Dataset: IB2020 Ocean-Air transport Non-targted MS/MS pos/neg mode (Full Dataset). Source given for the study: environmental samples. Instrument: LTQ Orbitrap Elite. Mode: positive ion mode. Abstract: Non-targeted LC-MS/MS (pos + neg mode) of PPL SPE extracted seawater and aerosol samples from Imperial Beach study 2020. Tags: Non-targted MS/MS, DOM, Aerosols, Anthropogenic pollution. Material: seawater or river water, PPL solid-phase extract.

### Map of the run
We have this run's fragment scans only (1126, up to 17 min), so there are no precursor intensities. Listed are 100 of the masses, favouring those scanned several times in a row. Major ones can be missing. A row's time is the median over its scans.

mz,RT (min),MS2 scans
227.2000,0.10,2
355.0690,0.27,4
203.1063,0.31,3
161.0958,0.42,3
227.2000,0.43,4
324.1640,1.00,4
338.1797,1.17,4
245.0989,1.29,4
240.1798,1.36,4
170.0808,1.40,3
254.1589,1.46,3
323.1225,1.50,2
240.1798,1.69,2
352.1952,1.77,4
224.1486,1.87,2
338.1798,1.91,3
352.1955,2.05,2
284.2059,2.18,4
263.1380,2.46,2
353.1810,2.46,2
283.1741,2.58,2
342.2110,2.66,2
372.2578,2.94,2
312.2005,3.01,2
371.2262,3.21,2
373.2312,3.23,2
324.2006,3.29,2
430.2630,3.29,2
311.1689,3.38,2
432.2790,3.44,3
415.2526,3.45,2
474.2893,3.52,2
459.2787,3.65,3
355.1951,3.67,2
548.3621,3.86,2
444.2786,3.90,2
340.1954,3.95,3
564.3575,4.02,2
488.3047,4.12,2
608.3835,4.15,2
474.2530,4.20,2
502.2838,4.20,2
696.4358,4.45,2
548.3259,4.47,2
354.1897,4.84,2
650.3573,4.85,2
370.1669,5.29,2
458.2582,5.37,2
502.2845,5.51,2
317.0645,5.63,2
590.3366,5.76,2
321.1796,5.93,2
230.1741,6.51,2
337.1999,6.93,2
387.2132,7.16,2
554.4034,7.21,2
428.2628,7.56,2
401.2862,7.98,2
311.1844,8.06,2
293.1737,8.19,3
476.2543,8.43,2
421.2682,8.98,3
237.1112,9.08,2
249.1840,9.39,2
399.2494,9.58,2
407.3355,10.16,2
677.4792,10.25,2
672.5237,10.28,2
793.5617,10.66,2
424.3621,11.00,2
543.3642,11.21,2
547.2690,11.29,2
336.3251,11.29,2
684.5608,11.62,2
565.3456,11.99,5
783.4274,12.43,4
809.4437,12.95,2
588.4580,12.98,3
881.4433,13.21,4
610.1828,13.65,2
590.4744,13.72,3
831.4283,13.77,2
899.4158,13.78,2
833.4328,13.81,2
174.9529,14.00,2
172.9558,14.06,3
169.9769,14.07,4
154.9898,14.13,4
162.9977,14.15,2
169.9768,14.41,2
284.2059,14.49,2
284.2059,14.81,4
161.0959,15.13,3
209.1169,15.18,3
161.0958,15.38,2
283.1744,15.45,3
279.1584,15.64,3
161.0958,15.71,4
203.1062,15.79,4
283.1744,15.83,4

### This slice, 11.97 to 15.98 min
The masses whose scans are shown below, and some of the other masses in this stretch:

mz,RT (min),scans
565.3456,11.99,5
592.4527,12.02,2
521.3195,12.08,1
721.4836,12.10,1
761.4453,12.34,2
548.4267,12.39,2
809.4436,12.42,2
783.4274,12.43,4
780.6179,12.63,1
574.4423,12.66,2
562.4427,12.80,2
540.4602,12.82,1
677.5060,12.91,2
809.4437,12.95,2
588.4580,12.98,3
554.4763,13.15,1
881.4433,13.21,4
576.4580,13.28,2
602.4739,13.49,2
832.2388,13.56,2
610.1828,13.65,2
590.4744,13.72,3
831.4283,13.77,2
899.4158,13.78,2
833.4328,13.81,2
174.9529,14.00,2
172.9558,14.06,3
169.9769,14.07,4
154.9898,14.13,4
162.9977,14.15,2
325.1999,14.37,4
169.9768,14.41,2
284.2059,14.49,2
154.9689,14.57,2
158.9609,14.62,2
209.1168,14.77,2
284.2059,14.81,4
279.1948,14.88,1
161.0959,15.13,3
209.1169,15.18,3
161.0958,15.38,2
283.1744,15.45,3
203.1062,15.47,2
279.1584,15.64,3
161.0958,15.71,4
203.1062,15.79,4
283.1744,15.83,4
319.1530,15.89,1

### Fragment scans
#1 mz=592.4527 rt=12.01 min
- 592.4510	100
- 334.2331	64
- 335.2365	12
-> C33H63NNaO6+; most likely C33H63NO6 as [M+Na]+. No structure assigned. Confidence 0.90. Likely class: Carboxylic acids and derivatives.
Assigned peaks: 334.2331 C18H33NNaO3+; 592.4510 precursor
Structure candidates for C33H63NO6 [M+Na]+, most likely first: CC(C)CCCCCCCCCCC(CC(=O)NCC(=O)O)OC(=O)CC(O)CCCCCCCCCC(C)C (in silico) (0.12); COC(=O)CNC(=O)CC(CCCCCCCCCC(C)C)OC(=O)CC(O)CCCCCCCCCC(C)C (in silico) (0.05); none of these (0.83)

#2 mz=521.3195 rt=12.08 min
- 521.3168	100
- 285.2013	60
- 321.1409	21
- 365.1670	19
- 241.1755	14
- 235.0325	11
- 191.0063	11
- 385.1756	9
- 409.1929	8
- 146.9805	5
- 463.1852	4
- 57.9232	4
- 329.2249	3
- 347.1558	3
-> Tentatively bis[2-[2-(2-ethylhexoxy)ethoxy]ethyl] hydrogen phosphate, CCCCC(CC)COCCOCCOP(=O)(O)OCCOCCOCC(CC)CCCC or a related isomer (C24H51O8P, [M+Na]+). Confidence 0.51.
Assigned peaks: 146.9805 C2H5NaO4P+; 191.0063 C4H9NaO5P+; 235.0325 C6H13NaO6P+; 241.1755 C12H26NaO3+; 285.2013 C14H30NaO4+; 321.1409 C12H27NaO6P+; 365.1670 C14H31NaO7P+ (loss of C10H20O); 409.1929 C16H35NaO8P+ (loss of C8H16); 521.3168 precursor

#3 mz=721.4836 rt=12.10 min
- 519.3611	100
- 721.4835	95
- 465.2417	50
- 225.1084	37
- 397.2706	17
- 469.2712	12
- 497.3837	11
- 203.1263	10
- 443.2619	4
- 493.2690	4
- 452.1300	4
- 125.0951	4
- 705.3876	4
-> C39H70NaO10+; most likely C39H70O10 as [M+Na]+. No structure assigned. Confidence 0.95. Likely class: Glycerolipids.
Assigned peaks: 203.1263 C10H19O4+; 225.1084 C10H18NaO4+; 443.2619 C23H39O8+; 465.2417 C23H38NaO8+; 519.3611 C29H52NaO6+; 721.4835 precursor
Structure candidates for C39H70O10 [M+Na]+, most likely first: CCCCCCCCCCCCCCCC(=O)OCC(COC(=O)CCCCCCCC(=O)OC)OC(=O)CCCCCCCC(=O)OC (in silico) (0.16); CCCCCCCCCCCCCCCC(=O)OC(COC(=O)CCCCCCCC(=O)OC)COC(=O)CCCCCCCC(=O)OC (in silico) (0.05); none of these (0.79)

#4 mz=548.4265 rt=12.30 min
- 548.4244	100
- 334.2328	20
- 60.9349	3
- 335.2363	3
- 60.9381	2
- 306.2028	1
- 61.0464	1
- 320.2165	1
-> C31H59NNaO5+; most likely C31H59NO5 as [M+Na]+. No structure assigned. Confidence 0.78.
Assigned peaks: 306.2028 C16H29NNaO3+; 334.2328 C18H33NNaO3+; 548.4244 precursor
Structure candidates for C31H59NO5 [M+Na]+, most likely first: 2-(8-tridecanoyloxyhexadecanoylamino)acetic acid, CCCCCCCCCCCCC(=O)OC(CCCCCCCC)CCCCCCC(=O)NCC(=O)O (0.08); 2-(8-tetradecanoyloxypentadecanoylamino)acetic acid, CCCCCCCCCCCCCC(=O)OC(CCCCCCC)CCCCCCC(=O)NCC(=O)O (0.04); CCCCCCCCCCCCCC(CC(=O)NCC(=O)O)OC(=O)CCCCCCCCCCCC (in silico) (0.04); none of these (0.84)

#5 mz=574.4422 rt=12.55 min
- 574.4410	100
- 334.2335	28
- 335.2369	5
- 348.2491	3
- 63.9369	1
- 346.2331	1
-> C33H61NNaO5+; most likely C33H61NO5 as [M+Na]+. No structure assigned. Confidence 0.99.
Assigned peaks: 334.2335 C18H33NNaO3+; 346.2331 C19H33NNaO3+; 348.2491 C19H35NNaO3+; 574.4410 precursor
Structure candidates for C33H61NO5 [M+Na]+, most likely first: CC(C)CCCCCCCC=CCCC(=O)OC(CCCCCCCCCCC(C)C)CC(=O)NCC(=O)O (0.24); 2-[8-[(Z)-pentadec-9-enoyl]oxyhexadecanoylamino]acetic acid, CCCCCC=CCCCCCCCC(=O)OC(CCCCCCCC)CCCCCCC(=O)NCC(=O)O (0.13); none of these (0.63)

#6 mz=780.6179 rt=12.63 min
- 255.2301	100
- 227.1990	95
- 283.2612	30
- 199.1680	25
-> C42H86NO11+; most likely C42H82O11 as [M+NH4]+. No structure assigned. Confidence 0.93.
Assigned peaks: 199.1680 C12H23O2+; 227.1990 C14H27O2+; 255.2301 C16H31O2+; 283.2612 C18H35O2+
Structure candidates for C42H82O11 [M+NH4]+, most likely first: CCCCCCCCCCCCCC(=O)OCCOCCOCCOCCOCCOCCOCCOCCOC(=O)CCCCCCCCCCC (in silico) (0.21); none of these (0.79)

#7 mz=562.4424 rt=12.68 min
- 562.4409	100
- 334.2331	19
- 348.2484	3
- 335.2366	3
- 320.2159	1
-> C32H61NNaO5+; most likely C32H61NO5 as [M+Na]+. No structure assigned. Confidence 0.99.
Assigned peaks: 334.2331 C18H33NNaO3+; 348.2484 C19H35NNaO3+; 562.4409 precursor
Structure candidates for C32H61NO5 [M+Na]+, most likely first: 2-(8-tetradecanoyloxyhexadecanoylamino)acetic acid, CCCCCCCCCCCCCC(=O)OC(CCCCCCCC)CCCCCCC(=O)NCC(=O)O (0.14); CC(C)CCCCCCCCCCC(=O)OC(CCCCCCCCCCC(C)C)CC(=O)NCC(=O)O (0.07); CCCCCCCCCCCCCC(=O)OC(CCCCCCCCCCCCC)CC(=O)NCC(=O)O (in silico) (0.06); none of these (0.73)

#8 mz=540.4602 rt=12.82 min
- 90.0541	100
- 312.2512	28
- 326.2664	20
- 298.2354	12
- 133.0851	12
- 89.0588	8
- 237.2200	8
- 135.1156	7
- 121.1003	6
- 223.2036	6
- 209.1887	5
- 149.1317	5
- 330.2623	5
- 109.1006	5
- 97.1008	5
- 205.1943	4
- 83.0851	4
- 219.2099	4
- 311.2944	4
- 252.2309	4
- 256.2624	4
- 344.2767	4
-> Comes out with scan 7, and together they fit one molecule, C32H61NO5, as [M+Na]+ there and [M+H]+ here. So this ion is probably C32H62NO5+.
Assigned peaks: 83.0851 C6H11+; 90.0541 C3H8NO2+; 97.1008 C7H13+; 109.1006 C8H13+; 121.1003 C9H13+; 135.1156 C10H15+; 149.1317 C11H17+; 205.1943 C15H25+; 209.1887 C14H25O+; 219.2099 C16H27+; 223.2036 C15H27O+; 237.2200 C16H29O+; 298.2354 C17H32NO3+; 312.2512 C18H34NO3+; 326.2664 C19H36NO3+; 330.2623 C18H36NO4+

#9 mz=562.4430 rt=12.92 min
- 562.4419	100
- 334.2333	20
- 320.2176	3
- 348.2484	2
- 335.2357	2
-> C32H61NNaO5+; most likely C32H61NO5 as [M+Na]+. No structure assigned. Confidence 0.99.
Assigned peaks: 320.2176 C17H31NNaO3+; 334.2333 C18H33NNaO3+; 348.2484 C19H35NNaO3+; 562.4419 precursor
Structure candidates for C32H61NO5 [M+Na]+, most likely first: 2-(8-tetradecanoyloxyhexadecanoylamino)acetic acid, CCCCCCCCCCCCCC(=O)OC(CCCCCCCC)CCCCCCC(=O)NCC(=O)O (0.14); CC(C)CCCCCCCCCCC(=O)OC(CCCCCCCCCCC(C)C)CC(=O)NCC(=O)O (0.07); CCCCCCCCCCCCCC(=O)OC(CCCCCCCCCCCCC)CC(=O)NCC(=O)O (in silico) (0.06); none of these (0.73)

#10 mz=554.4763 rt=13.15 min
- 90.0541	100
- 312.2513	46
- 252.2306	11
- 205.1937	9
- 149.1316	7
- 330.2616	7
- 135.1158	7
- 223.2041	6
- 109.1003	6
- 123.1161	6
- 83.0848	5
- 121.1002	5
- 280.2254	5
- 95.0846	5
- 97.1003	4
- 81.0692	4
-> Ion formula C33H64NO5+; adduct and structure open. Confidence 1.00.
Assigned peaks: 83.0848 C6H11+; 90.0541 C3H8NO2+; 95.0846 C7H11+; 109.1003 C8H13+; 121.1002 C9H13+; 123.1161 C9H15+; 135.1158 C10H15+; 149.1316 C11H17+; 205.1937 C15H25+; 223.2041 C15H27O+; 252.2306 C16H30NO+; 280.2254 C17H30NO2+; 312.2513 C18H34NO3+; 330.2616 C18H36NO4+

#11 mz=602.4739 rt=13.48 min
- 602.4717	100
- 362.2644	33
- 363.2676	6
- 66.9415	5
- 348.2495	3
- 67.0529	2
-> C35H65NNaO5+; most likely C35H65NO5 as [M+Na]+. No structure assigned. Confidence 0.98. Likely class: Carboxylic acids and derivatives.
Assigned peaks: 67.0529 C5H7+; 348.2495 C19H35NNaO3+; 362.2644 C20H37NNaO3+; 602.4717 precursor
Structure candidates for C35H65NO5 [M+Na]+, most likely first: COC(=O)CNC(=O)CC(CCCCCCCCCCCC(C)C)OC(=O)CCC=CCCCCCCCC(C)C (0.13); 2-[9-[(Z)-pentadec-9-enoyl]oxyoctadecanoylamino]acetic acid, CCCCCC=CCCCCCCCC(=O)OC(CCCCCCCCC)CCCCCCCC(=O)NCC(=O)O (0.12); CC(C)CCCCCCCC=CCCC(=O)OC(CCCCCCCCCCCCC(C)C)CC(=O)NCC(=O)O (in silico) (0.07); none of these (0.68)

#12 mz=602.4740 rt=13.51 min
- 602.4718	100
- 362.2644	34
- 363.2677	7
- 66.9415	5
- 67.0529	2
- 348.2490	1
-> C35H65NNaO5+; most likely C35H65NO5 as [M+Na]+. No structure assigned. Confidence 0.98.
Assigned peaks: 67.0529 C5H7+; 362.2644 C20H37NNaO3+; 602.4718 precursor
Structure candidates for C35H65NO5 [M+Na]+, most likely first: COC(=O)CNC(=O)CC(CCCCCCCCCCCC(C)C)OC(=O)CCC=CCCCCCCCC(C)C (0.13); 2-[9-[(Z)-pentadec-9-enoyl]oxyoctadecanoylamino]acetic acid, CCCCCC=CCCCCCCCC(=O)OC(CCCCCCCCC)CCCCCCCC(=O)NCC(=O)O (0.12); CC(C)CCCCCCCC=CCCC(=O)OC(CCCCCCCCCCCCC(C)C)CC(=O)NCC(=O)O (in silico) (0.07); none of these (0.68)

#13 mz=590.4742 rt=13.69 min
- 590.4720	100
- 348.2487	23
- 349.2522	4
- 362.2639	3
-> C34H65NNaO5+; most likely C34H65NO5 as [M+Na]+. No structure assigned. Confidence 0.99.
Assigned peaks: 348.2487 C19H35NNaO3+; 362.2639 C20H37NNaO3+; 590.4720 precursor

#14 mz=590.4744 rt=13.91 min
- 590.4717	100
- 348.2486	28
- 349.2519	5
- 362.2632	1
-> C34H65NNaO5+; most likely C34H65NO5 as [M+Na]+. No structure assigned. Confidence 0.99.
Assigned peaks: 348.2486 C19H35NNaO3+; 362.2632 C20H37NNaO3+; 590.4717 precursor

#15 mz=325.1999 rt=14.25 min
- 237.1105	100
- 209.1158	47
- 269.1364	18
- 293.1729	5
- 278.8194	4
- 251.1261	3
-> Ion formula probably C18H29O5+. Confidence 0.84.
Assigned peaks: 209.1158 C12H17O3+ (loss of C6H12O2); 237.1105 C13H17O4+ (loss of C5H12O); 269.1364 C14H21O5+ (loss of C4H8); 293.1729 C17H25O4+ (loss of CH4O)

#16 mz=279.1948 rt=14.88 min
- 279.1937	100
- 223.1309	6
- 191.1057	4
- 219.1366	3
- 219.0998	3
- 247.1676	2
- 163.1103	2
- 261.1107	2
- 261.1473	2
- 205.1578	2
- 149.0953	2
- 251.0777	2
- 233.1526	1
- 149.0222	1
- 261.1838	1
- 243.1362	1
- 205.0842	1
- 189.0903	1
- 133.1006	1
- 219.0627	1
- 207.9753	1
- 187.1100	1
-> Ion formula C17H27O3+; adduct and structure open. Confidence 0.99.
Assigned peaks: 133.1006 C10H13+ (loss of C7H14O3); 149.0953 C10H13O+ (loss of C7H14O2); 163.1103 C11H15O+ (loss of C6H12O2); 191.1057 C12H15O2+ (loss of C5H12O); 205.1578 C14H21O+ (loss of C3H6O2); 219.1366 C14H19O2+ (loss of C3H8O); 223.1309 C13H19O3+ (loss of C4H8); 233.1526 C15H21O2+ (loss of C2H6O); 247.1676 C16H23O2+ (loss of CH4O); 261.1838 C17H25O2+ (loss of H2O); 279.1937 precursor

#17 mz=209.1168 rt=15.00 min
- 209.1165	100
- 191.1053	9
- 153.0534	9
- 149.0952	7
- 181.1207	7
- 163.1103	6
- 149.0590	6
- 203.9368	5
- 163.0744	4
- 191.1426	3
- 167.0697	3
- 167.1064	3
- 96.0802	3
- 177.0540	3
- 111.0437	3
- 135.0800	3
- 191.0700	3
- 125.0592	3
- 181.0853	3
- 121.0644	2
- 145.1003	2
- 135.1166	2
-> Ion formula C12H17O3+; adduct and structure open. Confidence 1.00.
Assigned peaks: 111.0437 C6H7O2+ (loss of C6H10O); 121.0644 C8H9O+ (loss of C4H8O2); 125.0592 C7H9O2+ (loss of C5H8O); 135.0800 C9H11O+ (loss of C3H6O2); 135.1166 C10H15+ (loss of C2H2O3); 145.1003 C11H13+ (loss of CH2O2 + H2O); 149.0590 C9H9O2+ (loss of C3H8O); 149.0952 C10H13O+ (loss of C2H4O2); 153.0534 C8H9O3+ (loss of C4H8); 163.0744 C10H11O2+ (loss of C2H6O); 163.1103 C11H15O+ (loss of CH2O2); 167.0697 C9H11O3+ (loss of C3H6); 167.1064 C10H15O2+ (loss of C2H2O); 181.0853 C10H13O3+ (loss of C2H4); 181.1207 C11H17O2+ (loss of CO); 191.1053 C12H15O2+ (loss of H2O); 209.1165 precursor

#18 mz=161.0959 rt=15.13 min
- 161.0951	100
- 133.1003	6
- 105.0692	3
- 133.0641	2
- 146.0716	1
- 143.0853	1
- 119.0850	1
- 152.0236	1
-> Ion formula C11H13O+; adduct and structure open. May be an in-source fragment. Confidence 1.00.
Assigned peaks: 105.0692 C8H9+ (loss of C3H4O); 119.0850 C9H11+ (loss of C2H2O); 133.0641 C9H9O+ (loss of C2H4); 133.1003 C10H13+ (loss of CO); 143.0853 C11H11+ (loss of H2O); 146.0716 C10H10O+•; 161.0951 precursor

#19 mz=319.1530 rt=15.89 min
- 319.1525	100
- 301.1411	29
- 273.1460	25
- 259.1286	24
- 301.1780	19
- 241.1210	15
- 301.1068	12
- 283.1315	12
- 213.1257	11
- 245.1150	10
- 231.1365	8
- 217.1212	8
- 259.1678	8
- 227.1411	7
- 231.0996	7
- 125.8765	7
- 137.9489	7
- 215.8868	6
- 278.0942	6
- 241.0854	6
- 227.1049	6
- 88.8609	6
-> Ion formula C18H23O5+; adduct and structure open. Confidence 1.00.
Assigned peaks: 213.1257 C15H17O+ (loss of C3H6O4); 217.1212 C14H17O2+ (loss of C4H6O3); 227.1049 C15H15O2+ (loss of C3H8O3); 227.1411 C16H19O+ (loss of C2H4O4); 231.0996 C14H15O3+ (loss of C4H8O2); 231.1365 C15H19O2+ (loss of C3H4O3); 241.1210 C16H17O2+ (loss of C2H6O3); 245.1150 C15H17O3+ (loss of C3H6O2); 273.1460 C17H21O3+ (loss of CH2O2); 283.1315 C18H19O3+ (loss of 2 H2O); 301.1411 C18H21O4+ (loss of H2O); 319.1525 precursor

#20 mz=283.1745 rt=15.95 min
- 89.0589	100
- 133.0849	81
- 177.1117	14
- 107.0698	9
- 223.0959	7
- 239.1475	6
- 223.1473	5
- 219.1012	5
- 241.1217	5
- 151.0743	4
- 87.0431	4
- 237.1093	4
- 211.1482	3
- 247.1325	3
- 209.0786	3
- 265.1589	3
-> [M+H]+ of Hexaethylene glycol (C12H26O7); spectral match. OCCOCCOCCOCCOCCOCCO No standard was run, so an isomer is possible.
Assigned peaks: 87.0431 C4H7O2+; 89.0589 C4H9O2+ from *CCOCCO; 133.0849 C6H13O3+ from *CCOCCOCCO; 177.1117 C8H17O4+ from *CCOCCOCCOCCO; 239.1475 C10H23O6+ (loss of C2H4O)

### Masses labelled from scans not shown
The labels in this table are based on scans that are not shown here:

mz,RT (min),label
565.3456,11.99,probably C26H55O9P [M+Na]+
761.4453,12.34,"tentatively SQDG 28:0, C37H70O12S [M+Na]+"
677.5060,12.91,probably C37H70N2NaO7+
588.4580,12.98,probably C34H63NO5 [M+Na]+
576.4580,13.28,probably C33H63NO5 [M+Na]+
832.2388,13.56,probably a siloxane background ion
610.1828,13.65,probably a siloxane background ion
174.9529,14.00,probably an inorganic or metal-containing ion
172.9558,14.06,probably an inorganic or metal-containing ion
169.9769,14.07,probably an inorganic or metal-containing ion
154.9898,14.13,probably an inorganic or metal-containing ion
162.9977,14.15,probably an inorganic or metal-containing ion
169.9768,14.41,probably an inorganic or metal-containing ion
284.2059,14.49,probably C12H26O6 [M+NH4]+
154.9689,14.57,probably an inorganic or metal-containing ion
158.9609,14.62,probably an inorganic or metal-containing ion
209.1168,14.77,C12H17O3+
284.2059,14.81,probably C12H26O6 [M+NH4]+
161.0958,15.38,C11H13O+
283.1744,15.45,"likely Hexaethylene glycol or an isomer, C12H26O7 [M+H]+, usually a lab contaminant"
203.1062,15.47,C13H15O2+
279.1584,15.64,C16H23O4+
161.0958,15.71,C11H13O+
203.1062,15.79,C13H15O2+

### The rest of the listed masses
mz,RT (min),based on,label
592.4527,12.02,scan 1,probably C33H63NO6 [M+Na]+
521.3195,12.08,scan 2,"tentatively bis[2-[2-(2-ethylhexoxy)ethoxy]ethyl] hydrogen phosphate or an isomer, C24H51O8P [M+Na]+"
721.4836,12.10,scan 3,probably C39H70O10 [M+Na]+
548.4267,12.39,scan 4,probably C31H59NO5 [M+Na]+
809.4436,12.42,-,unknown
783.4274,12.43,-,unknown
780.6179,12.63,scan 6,probably C42H82O11 [M+NH4]+
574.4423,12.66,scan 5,probably C33H61NO5 [M+Na]+
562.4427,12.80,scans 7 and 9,probably C32H61NO5 [M+Na]+
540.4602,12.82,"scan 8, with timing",probably [M+H]+ of the molecule that gives 562.4427 (C32H61NO5)
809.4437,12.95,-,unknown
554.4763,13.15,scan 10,C33H64NO5+
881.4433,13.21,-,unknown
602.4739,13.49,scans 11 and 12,probably C35H65NO5 [M+Na]+
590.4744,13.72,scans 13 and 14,probably C34H65NO5 [M+Na]+
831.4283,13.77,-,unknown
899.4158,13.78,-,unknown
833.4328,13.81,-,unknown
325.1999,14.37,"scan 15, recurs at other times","tentatively C18H29O5+ (perhaps background, or a peak's tail)"
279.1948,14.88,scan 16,C17H27O3+
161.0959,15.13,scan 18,C11H13O+
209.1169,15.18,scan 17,C12H17O3+
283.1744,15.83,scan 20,"putatively Hexaethylene glycol, C12H26O7 [M+H]+, usually a lab contaminant"
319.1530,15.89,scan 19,C18H23O5+

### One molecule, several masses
- At 12.80 min, 2 masses probably come from one molecule, C32H61NO5: 562.4427 [M+Na]+ and 540.4602 [M+H]+.